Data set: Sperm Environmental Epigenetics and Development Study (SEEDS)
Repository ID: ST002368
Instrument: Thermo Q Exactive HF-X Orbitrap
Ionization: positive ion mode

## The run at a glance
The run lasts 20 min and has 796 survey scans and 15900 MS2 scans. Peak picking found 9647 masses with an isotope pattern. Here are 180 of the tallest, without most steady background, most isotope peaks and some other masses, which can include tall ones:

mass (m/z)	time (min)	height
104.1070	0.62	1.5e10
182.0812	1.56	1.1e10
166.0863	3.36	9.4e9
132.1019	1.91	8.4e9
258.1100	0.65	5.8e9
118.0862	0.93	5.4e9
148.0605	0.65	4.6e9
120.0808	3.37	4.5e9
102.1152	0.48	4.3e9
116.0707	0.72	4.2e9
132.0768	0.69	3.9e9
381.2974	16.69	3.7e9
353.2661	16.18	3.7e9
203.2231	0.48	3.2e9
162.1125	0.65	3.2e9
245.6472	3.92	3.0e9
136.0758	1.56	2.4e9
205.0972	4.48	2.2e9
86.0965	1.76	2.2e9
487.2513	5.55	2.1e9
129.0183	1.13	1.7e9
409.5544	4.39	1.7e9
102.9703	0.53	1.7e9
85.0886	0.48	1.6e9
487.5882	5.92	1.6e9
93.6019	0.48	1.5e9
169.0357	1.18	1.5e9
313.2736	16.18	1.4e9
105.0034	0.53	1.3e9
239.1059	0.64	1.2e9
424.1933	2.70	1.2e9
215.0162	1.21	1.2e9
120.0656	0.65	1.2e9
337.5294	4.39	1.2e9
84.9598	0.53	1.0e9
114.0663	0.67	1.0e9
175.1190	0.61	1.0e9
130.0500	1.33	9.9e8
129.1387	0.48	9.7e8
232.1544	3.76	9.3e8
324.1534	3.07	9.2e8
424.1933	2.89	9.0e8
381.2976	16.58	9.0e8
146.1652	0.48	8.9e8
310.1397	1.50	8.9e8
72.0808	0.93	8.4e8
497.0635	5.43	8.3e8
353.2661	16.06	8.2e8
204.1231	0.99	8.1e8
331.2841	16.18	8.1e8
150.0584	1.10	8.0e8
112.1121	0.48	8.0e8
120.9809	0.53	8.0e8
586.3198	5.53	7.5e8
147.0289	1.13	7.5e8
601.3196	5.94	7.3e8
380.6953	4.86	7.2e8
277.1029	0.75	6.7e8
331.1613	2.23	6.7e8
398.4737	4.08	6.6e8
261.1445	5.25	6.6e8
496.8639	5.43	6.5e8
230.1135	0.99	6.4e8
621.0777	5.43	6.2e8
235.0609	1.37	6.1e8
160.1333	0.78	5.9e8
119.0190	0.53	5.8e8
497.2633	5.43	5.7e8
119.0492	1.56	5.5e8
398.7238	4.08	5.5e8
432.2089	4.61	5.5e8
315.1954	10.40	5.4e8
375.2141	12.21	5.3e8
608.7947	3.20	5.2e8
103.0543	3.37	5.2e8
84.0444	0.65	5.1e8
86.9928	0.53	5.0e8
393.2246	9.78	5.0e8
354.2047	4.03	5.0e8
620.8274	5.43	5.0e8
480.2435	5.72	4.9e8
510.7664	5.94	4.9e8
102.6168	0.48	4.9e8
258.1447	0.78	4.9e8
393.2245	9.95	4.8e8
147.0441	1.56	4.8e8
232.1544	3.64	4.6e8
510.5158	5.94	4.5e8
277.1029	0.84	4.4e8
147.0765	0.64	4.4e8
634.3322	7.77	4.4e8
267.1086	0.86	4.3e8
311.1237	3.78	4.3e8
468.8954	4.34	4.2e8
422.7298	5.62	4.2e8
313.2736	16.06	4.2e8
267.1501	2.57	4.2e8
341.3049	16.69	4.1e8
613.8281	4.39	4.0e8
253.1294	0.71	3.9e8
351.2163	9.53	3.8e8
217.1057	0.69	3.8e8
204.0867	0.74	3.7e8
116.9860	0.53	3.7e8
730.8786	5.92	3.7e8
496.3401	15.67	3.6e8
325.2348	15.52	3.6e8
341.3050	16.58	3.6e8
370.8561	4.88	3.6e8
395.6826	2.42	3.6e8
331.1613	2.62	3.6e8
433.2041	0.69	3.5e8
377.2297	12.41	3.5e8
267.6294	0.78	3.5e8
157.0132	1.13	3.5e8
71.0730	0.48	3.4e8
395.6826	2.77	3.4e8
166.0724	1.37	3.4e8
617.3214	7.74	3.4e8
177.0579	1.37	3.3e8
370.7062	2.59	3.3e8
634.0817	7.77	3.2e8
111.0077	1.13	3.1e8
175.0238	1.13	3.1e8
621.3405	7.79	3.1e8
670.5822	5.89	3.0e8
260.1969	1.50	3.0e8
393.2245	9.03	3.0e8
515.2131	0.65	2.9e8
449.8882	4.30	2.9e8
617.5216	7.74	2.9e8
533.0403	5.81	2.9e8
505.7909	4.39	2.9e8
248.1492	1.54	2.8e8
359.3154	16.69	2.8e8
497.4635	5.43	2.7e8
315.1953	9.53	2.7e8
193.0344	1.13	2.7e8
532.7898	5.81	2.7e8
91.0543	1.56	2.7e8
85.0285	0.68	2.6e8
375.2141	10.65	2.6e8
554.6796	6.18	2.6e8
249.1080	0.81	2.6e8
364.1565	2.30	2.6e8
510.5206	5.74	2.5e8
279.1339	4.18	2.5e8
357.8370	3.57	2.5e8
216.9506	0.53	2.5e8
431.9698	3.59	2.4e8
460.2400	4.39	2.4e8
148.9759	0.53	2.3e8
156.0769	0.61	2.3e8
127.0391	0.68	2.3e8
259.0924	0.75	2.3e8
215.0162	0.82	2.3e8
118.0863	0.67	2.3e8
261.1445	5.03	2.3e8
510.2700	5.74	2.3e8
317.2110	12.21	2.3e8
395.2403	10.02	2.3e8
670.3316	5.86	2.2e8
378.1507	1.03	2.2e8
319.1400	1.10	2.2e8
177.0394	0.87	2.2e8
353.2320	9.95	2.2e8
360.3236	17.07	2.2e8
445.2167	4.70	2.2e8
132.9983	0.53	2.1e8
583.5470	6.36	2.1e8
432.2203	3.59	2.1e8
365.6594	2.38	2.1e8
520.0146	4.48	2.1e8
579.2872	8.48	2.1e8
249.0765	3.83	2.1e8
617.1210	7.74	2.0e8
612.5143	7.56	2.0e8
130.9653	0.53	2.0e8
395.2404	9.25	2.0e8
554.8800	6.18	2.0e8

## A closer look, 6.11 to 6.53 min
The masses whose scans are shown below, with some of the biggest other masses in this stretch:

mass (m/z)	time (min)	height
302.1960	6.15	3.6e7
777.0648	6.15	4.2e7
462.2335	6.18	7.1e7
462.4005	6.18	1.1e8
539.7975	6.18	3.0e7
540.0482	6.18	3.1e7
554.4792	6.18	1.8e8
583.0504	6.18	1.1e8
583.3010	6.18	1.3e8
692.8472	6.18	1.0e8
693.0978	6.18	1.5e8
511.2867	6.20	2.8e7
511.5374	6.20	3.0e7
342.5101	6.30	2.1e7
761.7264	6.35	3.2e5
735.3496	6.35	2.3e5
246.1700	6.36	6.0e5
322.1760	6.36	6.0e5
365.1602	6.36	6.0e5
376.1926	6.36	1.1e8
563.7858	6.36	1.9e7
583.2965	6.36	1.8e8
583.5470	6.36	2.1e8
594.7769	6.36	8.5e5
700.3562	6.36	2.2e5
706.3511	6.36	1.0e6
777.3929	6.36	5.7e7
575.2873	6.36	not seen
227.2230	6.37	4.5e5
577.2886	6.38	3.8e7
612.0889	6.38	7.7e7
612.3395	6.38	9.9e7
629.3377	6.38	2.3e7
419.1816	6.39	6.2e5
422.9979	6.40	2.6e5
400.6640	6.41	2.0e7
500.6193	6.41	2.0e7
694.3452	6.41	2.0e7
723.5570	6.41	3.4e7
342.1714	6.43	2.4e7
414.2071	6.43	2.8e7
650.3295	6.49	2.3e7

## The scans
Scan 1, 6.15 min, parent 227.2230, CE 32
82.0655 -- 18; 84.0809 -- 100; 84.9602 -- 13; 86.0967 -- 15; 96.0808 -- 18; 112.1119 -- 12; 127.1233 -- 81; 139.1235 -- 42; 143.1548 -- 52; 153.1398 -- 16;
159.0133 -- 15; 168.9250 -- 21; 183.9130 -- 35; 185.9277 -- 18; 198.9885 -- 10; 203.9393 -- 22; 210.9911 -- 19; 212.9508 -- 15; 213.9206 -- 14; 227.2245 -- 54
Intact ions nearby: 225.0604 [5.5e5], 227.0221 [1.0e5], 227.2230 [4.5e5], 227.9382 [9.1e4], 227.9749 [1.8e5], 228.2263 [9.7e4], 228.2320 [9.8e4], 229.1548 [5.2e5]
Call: Best ion formula, uncertain: C12H27N4+.
Ranked candidates for C12H26N4 [M+H]+: 1,5,9,13-tetrazacyclohexadec-13-ene, C1=NCCCNCCCNCCCNCC1 24% | 1,5,8,12-tetrazabicyclo[10.2.2]hexadecane, C1CNCCNCCCN2CCN(C1)CC2 10% | 1,4,8,11-tetrazabicyclo[6.6.2]hexadecane, C1CNCCN2CCCNCCN(C1)CC2 6% | none of these 60%
Peak formulas, by exact mass: 227.2245: C12H27N4+ (precursor) | 143.1548: C8H19N2+ (C4H8N2 lost) | 139.1235: C8H15N2+ (C4H12N2 lost) | 127.1233: C7H15N2+ | 112.1119: C7H14N+ | 96.0808: C6H10N+ | 86.0967: C5H12N+ | 84.0809: C5H10N+ | 82.0655: C5H8N+

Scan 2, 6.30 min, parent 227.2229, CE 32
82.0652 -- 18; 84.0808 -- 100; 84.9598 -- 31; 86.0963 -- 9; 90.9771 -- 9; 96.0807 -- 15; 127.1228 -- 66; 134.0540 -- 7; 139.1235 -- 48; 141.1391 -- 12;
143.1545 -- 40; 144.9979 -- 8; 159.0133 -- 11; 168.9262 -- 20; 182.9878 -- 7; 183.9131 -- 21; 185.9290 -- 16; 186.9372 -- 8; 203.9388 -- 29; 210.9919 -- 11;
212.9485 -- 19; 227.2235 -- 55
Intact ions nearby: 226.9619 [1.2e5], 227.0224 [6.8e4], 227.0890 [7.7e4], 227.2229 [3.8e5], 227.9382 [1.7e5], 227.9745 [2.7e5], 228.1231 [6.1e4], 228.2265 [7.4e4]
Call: Best ion formula, uncertain: C12H27N4+. The spectrum may be mixed.
Ranked candidates for C12H26N4 [M+H]+: 1,5,9,13-tetrazacyclohexadec-13-ene, C1=NCCCNCCCNCCCNCC1 24% | 1,5,8,12-tetrazabicyclo[10.2.2]hexadecane, C1CNCCNCCCN2CCN(C1)CC2 10% | 1,4,8,11-tetrazabicyclo[6.6.2]hexadecane, C1CNCCN2CCCNCCN(C1)CC2 6% | none of these 60%
Peak formulas, by exact mass: 227.2235: C12H27N4+ (precursor) | 143.1545: C8H19N2+ (C4H8N2 lost) | 141.1391: C8H17N2+ (C4H10N2 lost) | 139.1235: C8H15N2+ (C4H12N2 lost) | 127.1228: C7H15N2+ | 96.0807: C6H10N+ | 86.0963: C5H12N+ | 84.0808: C5H10N+ | 82.0652: C5H8N+

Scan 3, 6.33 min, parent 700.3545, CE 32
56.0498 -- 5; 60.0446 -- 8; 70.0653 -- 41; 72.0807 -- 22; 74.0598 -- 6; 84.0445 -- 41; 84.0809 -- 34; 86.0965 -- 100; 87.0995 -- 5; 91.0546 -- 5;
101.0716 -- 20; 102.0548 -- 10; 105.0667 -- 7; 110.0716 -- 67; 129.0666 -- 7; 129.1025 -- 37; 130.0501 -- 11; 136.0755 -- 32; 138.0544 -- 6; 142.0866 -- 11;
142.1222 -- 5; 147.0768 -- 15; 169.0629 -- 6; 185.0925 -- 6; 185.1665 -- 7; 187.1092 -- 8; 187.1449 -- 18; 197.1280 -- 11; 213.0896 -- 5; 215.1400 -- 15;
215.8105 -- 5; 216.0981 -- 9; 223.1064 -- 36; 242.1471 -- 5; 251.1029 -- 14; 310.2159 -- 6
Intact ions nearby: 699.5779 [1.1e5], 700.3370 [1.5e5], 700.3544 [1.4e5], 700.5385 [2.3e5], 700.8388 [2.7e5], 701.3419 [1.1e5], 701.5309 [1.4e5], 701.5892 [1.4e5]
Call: Small ions: 147.0768 C5H11N2O3+, 142.0866 C7H12NO2+, 136.0755 C8H10NO+, 130.0501 C5H8NO3+, 129.1025 C6H13N2O+, 110.0716 C5H8N3+, 102.0548 C4H8NO2+, 101.0716 C4H9N2O+, 91.0546 C7H7+, 86.0965 C5H12N+, 84.0809 C5H10N+, 84.0445 C4H6NO+, 74.0598 C3H8NO+, 72.0807 C4H10N+, 70.0653 C4H8N+, 60.0446 C2H6NO+. The spectrum may be mixed.

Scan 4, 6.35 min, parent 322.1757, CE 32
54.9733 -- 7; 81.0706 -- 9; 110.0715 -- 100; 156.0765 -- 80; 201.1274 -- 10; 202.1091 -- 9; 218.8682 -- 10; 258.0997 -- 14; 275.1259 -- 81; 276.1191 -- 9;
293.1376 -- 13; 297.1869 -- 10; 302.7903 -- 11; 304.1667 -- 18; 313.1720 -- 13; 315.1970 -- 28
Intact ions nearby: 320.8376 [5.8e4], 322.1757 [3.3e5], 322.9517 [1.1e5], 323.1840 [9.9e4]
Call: C16H24N3O4+; most likely C16H23N3O4 as [M+H]+. No structure assigned.
Peak formulas, by exact mass: 304.1667: C16H22N3O3+ (H2O lost) | 293.1376: C14H19N3O4+• | 275.1259: C14H17N3O3+• | 258.0997: C14H14N2O3+• | 201.1274: C14H17O+ | 156.0765: C6H10N3O2+ | 110.0715: C5H8N3+ | 81.0706: C6H9+

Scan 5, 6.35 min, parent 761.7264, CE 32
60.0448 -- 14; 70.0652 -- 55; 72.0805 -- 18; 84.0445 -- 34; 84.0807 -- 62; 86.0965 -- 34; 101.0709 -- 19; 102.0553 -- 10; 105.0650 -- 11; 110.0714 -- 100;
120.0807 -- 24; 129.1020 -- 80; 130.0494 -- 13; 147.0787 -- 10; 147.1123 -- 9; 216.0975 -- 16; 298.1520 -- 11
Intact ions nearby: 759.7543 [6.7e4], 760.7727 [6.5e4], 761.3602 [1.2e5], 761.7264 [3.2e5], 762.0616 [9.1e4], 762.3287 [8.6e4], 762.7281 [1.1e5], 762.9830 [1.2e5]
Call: Small ions: 130.0494 C5H8NO3+, 129.1020 C6H13N2O+, 120.0807 C8H10N+, 110.0714 C5H8N3+, 102.0553 C4H8NO2+, 101.0709 C4H9N2O+, 86.0965 C5H12N+, 84.0807 C5H10N+, 84.0445 C4H6NO+, 72.0805 C4H10N+, 70.0652 C4H8N+, 60.0448 C2H6NO+.

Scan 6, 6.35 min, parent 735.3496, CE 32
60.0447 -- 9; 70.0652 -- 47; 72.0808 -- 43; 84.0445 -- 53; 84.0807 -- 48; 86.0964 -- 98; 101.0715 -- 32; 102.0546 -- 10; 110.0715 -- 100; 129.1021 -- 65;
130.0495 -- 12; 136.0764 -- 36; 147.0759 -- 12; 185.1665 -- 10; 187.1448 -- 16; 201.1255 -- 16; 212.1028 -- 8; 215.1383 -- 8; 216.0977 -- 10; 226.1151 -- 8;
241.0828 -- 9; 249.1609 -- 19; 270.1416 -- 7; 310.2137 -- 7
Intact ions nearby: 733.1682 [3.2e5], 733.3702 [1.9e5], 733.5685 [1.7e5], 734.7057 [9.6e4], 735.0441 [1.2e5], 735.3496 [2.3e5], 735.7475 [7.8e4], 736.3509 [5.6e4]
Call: Small ions: 136.0764 C8H10NO+, 130.0495 C5H8NO3+, 129.1021 C6H13N2O+, 110.0715 C5H8N3+, 102.0546 C4H8NO2+, 101.0715 C4H9N2O+, 86.0964 C5H12N+, 84.0807 C5H10N+, 84.0445 C4H6NO+, 72.0808 C4H10N+, 70.0652 C4H8N+, 60.0447 C2H6NO+. The spectrum may be mixed.

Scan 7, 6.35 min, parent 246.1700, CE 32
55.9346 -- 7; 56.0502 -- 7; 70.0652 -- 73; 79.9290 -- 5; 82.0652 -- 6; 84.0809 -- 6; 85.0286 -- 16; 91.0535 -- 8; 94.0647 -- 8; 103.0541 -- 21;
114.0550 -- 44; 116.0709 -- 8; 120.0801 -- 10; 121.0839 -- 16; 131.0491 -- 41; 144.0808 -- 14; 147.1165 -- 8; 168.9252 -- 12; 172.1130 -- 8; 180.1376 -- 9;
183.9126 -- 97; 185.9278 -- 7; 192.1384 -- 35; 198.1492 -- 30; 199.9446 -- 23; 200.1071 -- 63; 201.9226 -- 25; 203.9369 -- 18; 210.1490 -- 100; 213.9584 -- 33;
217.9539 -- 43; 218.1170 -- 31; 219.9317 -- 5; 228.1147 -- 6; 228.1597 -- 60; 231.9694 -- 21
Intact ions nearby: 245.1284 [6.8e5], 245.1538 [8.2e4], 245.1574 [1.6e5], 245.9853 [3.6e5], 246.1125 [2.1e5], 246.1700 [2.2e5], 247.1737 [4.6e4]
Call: Best ion formula, uncertain: C12H24NO4+. The spectrum may be mixed.
Peak formulas, by exact mass: 228.1597: C12H22NO3+ (H2O lost) | 210.1490: C12H20NO2+ (2 H2O lost) | 198.1492: C11H20NO2+ (CH4O2 lost) | 192.1384: C12H18NO+ (3 H2O lost) | 180.1376: C11H18NO+ | 147.1165: C11H15+ | 144.0808: C10H10N+ | 131.0491: C9H7O+ | 120.0801: C8H10N+ | 116.0709: C5H10NO2+ | 114.0550: C5H8NO2+ | 103.0541: C8H7+ | 94.0647: C6H8N+ | 91.0535: C7H7+ | 85.0286: C4H5O2+ | 84.0809: C5H10N+ | 82.0652: C5H8N+ | 70.0652: C4H8N+ | 56.0502: C3H6N+

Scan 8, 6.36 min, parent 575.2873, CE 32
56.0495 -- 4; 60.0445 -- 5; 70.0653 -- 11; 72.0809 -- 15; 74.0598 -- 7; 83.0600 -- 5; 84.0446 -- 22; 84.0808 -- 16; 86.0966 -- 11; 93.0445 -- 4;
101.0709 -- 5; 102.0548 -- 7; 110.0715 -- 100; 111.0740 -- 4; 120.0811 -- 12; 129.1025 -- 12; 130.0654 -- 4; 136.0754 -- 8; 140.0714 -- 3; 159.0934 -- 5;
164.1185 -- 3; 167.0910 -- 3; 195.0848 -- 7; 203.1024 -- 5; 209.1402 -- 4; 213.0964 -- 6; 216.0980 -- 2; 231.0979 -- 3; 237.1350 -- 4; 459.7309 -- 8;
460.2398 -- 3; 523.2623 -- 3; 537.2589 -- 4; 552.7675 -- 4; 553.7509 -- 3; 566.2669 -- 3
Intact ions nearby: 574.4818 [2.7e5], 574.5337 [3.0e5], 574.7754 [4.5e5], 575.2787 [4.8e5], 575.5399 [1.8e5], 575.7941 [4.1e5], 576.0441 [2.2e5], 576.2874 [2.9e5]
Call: Small ions: 129.1025 C6H13N2O+, 120.0811 C8H10N+, 110.0715 C5H8N3+, 102.0548 C4H8NO2+, 101.0709 C4H9N2O+, 86.0966 C5H12N+, 84.0808 C5H10N+, 84.0446 C4H6NO+, 74.0598 C3H8NO+, 72.0809 C4H10N+, 70.0653 C4H8N+.

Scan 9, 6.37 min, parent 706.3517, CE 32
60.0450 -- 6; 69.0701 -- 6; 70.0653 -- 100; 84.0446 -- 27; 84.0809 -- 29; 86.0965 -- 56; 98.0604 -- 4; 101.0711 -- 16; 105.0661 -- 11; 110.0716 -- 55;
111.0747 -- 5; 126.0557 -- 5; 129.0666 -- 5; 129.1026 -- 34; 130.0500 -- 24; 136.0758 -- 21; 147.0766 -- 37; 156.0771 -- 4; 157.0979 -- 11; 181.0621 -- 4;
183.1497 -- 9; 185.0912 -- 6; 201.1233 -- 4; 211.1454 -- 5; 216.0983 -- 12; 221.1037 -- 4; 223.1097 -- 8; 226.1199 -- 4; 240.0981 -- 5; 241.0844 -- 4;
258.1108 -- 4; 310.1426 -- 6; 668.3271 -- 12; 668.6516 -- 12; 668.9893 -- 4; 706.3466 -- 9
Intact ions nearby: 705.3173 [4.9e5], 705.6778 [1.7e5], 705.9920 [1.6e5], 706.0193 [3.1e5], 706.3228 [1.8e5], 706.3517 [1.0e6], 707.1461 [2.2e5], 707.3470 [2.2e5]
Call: Ranked ion formulas (unconfirmed): C40H45FN7O4+ 0.99. Top candidate: [M+H]+ of C40H44FN7O4. Under C40H45FN7O4+: peaks explained: 310.1426 C12H17FN7O2+, 240.0981 C10H14N3O4+, 226.1199 C7H17FN3O4+, 216.0983 C8H14N3O4+, 211.1454 C8H20FN2O3+, 183.1497 C10H19N2O+, 181.0621 C5H10FN2O4+, 157.0979 C7H13N2O2+, 147.0766 C5H11N2O3+, 136.0758 C8H10NO+, 130.0500 C5H8NO3+, 129.1026 C6H13N2O+, 129.0666 C5H9N2O2+, 105.0661 C3H9N2O2+, 101.0711 C4H9N2O+, 86.0965 C5H12N+, 84.0809 C5H10N+, 84.0446 C4H6NO+, 70.0653 C4H8N+, 69.0701 C5H9+, 60.0450 C2H6NO+. The spectrum may be mixed.

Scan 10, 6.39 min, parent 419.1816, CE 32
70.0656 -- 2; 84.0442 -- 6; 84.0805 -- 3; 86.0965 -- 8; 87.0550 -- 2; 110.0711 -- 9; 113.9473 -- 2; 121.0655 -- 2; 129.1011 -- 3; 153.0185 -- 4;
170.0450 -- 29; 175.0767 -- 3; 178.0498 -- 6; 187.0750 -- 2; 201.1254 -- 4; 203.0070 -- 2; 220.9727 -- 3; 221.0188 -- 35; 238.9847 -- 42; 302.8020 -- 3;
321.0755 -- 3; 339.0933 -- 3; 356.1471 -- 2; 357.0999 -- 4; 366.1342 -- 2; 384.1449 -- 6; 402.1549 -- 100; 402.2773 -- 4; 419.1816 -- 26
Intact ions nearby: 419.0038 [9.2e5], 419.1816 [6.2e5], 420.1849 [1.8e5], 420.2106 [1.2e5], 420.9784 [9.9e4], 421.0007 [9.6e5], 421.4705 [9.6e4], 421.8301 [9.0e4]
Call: Mass differences fit NH3 to 402.1549. Small ions: 170.0450 C7H8NO4+, 110.0711 C5H8N3+, 86.0965 C5H12N+, 84.0442 C4H6NO+. The spectrum may be mixed.

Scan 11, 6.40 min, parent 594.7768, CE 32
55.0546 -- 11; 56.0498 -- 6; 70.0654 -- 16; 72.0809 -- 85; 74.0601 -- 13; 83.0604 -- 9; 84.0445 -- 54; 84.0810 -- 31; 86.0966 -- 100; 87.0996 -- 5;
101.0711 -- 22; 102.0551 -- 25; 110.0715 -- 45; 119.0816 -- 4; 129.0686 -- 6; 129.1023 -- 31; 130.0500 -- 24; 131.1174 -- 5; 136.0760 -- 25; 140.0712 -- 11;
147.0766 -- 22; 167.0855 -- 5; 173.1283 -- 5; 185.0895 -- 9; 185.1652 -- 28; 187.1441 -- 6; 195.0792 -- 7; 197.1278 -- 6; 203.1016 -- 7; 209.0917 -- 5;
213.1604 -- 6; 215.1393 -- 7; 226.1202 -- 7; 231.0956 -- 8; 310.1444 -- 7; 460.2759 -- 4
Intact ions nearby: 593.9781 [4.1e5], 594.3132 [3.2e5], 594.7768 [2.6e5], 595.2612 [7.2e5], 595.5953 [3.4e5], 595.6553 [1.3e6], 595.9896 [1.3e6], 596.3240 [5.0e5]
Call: Small ions: 147.0766 C5H11N2O3+, 140.0712 C7H10NO2+, 136.0760 C8H10NO+, 130.0500 C5H8NO3+, 129.1023 C6H13N2O+, 110.0715 C5H8N3+, 102.0551 C4H8NO2+, 101.0711 C4H9N2O+, 86.0966 C5H12N+, 84.0810 C5H10N+, 84.0445 C4H6NO+, 83.0604 C4H7N2+, 74.0601 C3H8NO+, 72.0809 C4H10N+, 70.0654 C4H8N+, 56.0498 C3H6N+, 55.0546 C4H7+. The spectrum may be mixed.

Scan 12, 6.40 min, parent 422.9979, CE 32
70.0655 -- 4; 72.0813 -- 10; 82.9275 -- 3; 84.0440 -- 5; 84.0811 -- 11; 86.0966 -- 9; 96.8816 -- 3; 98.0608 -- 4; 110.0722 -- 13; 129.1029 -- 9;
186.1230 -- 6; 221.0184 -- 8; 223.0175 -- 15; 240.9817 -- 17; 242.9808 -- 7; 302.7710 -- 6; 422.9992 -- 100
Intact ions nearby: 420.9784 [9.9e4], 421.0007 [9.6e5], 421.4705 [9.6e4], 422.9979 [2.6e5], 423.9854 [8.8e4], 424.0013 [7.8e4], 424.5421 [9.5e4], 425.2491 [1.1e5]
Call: Small ions: 129.1029 C6H13N2O+, 86.0966 C5H12N+, 84.0811 C5H10N+, 84.0440 C4H6NO+, 72.0813 C4H10N+, 70.0655 C4H8N+.

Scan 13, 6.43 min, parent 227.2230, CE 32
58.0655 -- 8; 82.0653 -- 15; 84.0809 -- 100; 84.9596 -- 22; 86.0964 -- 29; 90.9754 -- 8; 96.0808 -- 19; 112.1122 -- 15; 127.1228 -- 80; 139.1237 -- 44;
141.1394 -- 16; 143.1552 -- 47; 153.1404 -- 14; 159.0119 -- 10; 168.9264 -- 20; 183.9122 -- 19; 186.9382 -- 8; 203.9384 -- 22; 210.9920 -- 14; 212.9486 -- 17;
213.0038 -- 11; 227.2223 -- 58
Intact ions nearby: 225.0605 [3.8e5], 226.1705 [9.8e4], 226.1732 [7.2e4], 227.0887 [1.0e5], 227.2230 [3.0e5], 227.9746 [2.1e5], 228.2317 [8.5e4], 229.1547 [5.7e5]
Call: Best ion formula, uncertain: C12H27N4+.
Ranked candidates for C12H26N4 [M+H]+: 1,5,9,13-tetrazacyclohexadec-13-ene, C1=NCCCNCCCNCCCNCC1 24% | 1,5,8,12-tetrazabicyclo[10.2.2]hexadecane, C1CNCCNCCCN2CCN(C1)CC2 10% | 1,4,8,11-tetrazabicyclo[6.6.2]hexadecane, C1CNCCN2CCCNCCN(C1)CC2 6% | none of these 60%
Peak formulas, by exact mass: 227.2223: C12H27N4+ (precursor) | 143.1552: C8H19N2+ (C4H8N2 lost) | 141.1394: C8H17N2+ (C4H10N2 lost) | 139.1237: C8H15N2+ (C4H12N2 lost) | 127.1228: C7H15N2+ | 112.1122: C7H14N+ | 96.0808: C6H10N+ | 86.0964: C5H12N+ | 84.0809: C5H10N+ | 82.0653: C5H8N+ | 58.0655: C3H8N+

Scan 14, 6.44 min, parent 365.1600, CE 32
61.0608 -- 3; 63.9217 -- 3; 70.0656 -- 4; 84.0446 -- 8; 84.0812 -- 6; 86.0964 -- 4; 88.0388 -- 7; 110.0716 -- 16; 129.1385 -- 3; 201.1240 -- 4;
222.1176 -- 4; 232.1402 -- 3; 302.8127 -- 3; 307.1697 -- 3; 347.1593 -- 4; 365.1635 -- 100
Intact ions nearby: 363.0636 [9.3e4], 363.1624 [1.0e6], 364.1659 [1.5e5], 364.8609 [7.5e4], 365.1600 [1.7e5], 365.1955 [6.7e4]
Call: Small ions: 129.1385 C7H17N2+, 110.0716 C5H8N3+, 88.0388 C3H6NO2+, 86.0964 C5H12N+, 84.0812 C5H10N+, 84.0446 C4H6NO+, 70.0656 C4H8N+.

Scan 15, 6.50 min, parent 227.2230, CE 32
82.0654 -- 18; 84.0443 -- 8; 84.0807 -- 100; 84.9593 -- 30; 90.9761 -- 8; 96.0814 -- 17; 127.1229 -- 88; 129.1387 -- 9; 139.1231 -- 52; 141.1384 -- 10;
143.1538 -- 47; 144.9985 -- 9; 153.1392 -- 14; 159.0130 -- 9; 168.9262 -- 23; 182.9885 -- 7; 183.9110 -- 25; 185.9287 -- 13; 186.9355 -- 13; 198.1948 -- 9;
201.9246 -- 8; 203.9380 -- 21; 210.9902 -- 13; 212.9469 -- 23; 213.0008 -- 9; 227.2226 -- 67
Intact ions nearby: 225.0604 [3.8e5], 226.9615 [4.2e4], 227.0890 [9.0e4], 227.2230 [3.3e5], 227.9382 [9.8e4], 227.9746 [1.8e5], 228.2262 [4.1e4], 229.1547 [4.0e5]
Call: Best ion formula, uncertain: C12H27N4+.
Ranked candidates for C12H26N4 [M+H]+: 1,5,9,13-tetrazacyclohexadec-13-ene, C1=NCCCNCCCNCCCNCC1 24% | 1,5,8,12-tetrazabicyclo[10.2.2]hexadecane, C1CNCCNCCCN2CCN(C1)CC2 10% | 1,4,8,11-tetrazabicyclo[6.6.2]hexadecane, C1CNCCN2CCCNCCN(C1)CC2 6% | none of these 60%
Peak formulas, by exact mass: 227.2226: C12H27N4+ (precursor) | 153.1392: C9H17N2+ (C3H10N2 lost) | 143.1538: C8H19N2+ (C4H8N2 lost) | 141.1384: C8H17N2+ (C4H10N2 lost) | 139.1231: C8H15N2+ (C4H12N2 lost) | 129.1387: C7H17N2+ (C5H10N2 lost) | 127.1229: C7H15N2+ | 96.0814: C6H10N+ | 84.0807: C5H10N+ | 82.0654: C5H8N+

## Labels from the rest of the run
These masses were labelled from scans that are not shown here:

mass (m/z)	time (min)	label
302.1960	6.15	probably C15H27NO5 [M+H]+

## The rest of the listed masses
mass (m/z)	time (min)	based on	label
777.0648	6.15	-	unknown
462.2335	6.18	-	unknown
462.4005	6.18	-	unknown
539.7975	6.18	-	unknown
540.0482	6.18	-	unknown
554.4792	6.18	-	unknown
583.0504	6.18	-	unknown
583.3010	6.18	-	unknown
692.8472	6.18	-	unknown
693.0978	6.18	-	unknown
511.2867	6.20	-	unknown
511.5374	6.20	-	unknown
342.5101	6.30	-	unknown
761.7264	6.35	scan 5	unknown
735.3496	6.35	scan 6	unknown
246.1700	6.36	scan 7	tentatively C12H24NO4+ (the spectrum may be mixed)
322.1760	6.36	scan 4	probably C16H23N3O4 [M+H]+
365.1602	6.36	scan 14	unknown
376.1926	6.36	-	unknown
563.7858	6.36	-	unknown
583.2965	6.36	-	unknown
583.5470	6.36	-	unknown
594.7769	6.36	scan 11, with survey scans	probably an isotope peak of 594.2745
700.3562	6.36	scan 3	unknown
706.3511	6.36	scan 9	unknown
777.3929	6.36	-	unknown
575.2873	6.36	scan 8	unknown
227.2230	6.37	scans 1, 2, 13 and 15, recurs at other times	tentatively C12H27N4+ (perhaps background, or a peak's tail)
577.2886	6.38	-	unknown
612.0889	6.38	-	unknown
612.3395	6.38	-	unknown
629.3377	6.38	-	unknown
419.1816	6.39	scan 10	unknown
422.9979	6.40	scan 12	unknown
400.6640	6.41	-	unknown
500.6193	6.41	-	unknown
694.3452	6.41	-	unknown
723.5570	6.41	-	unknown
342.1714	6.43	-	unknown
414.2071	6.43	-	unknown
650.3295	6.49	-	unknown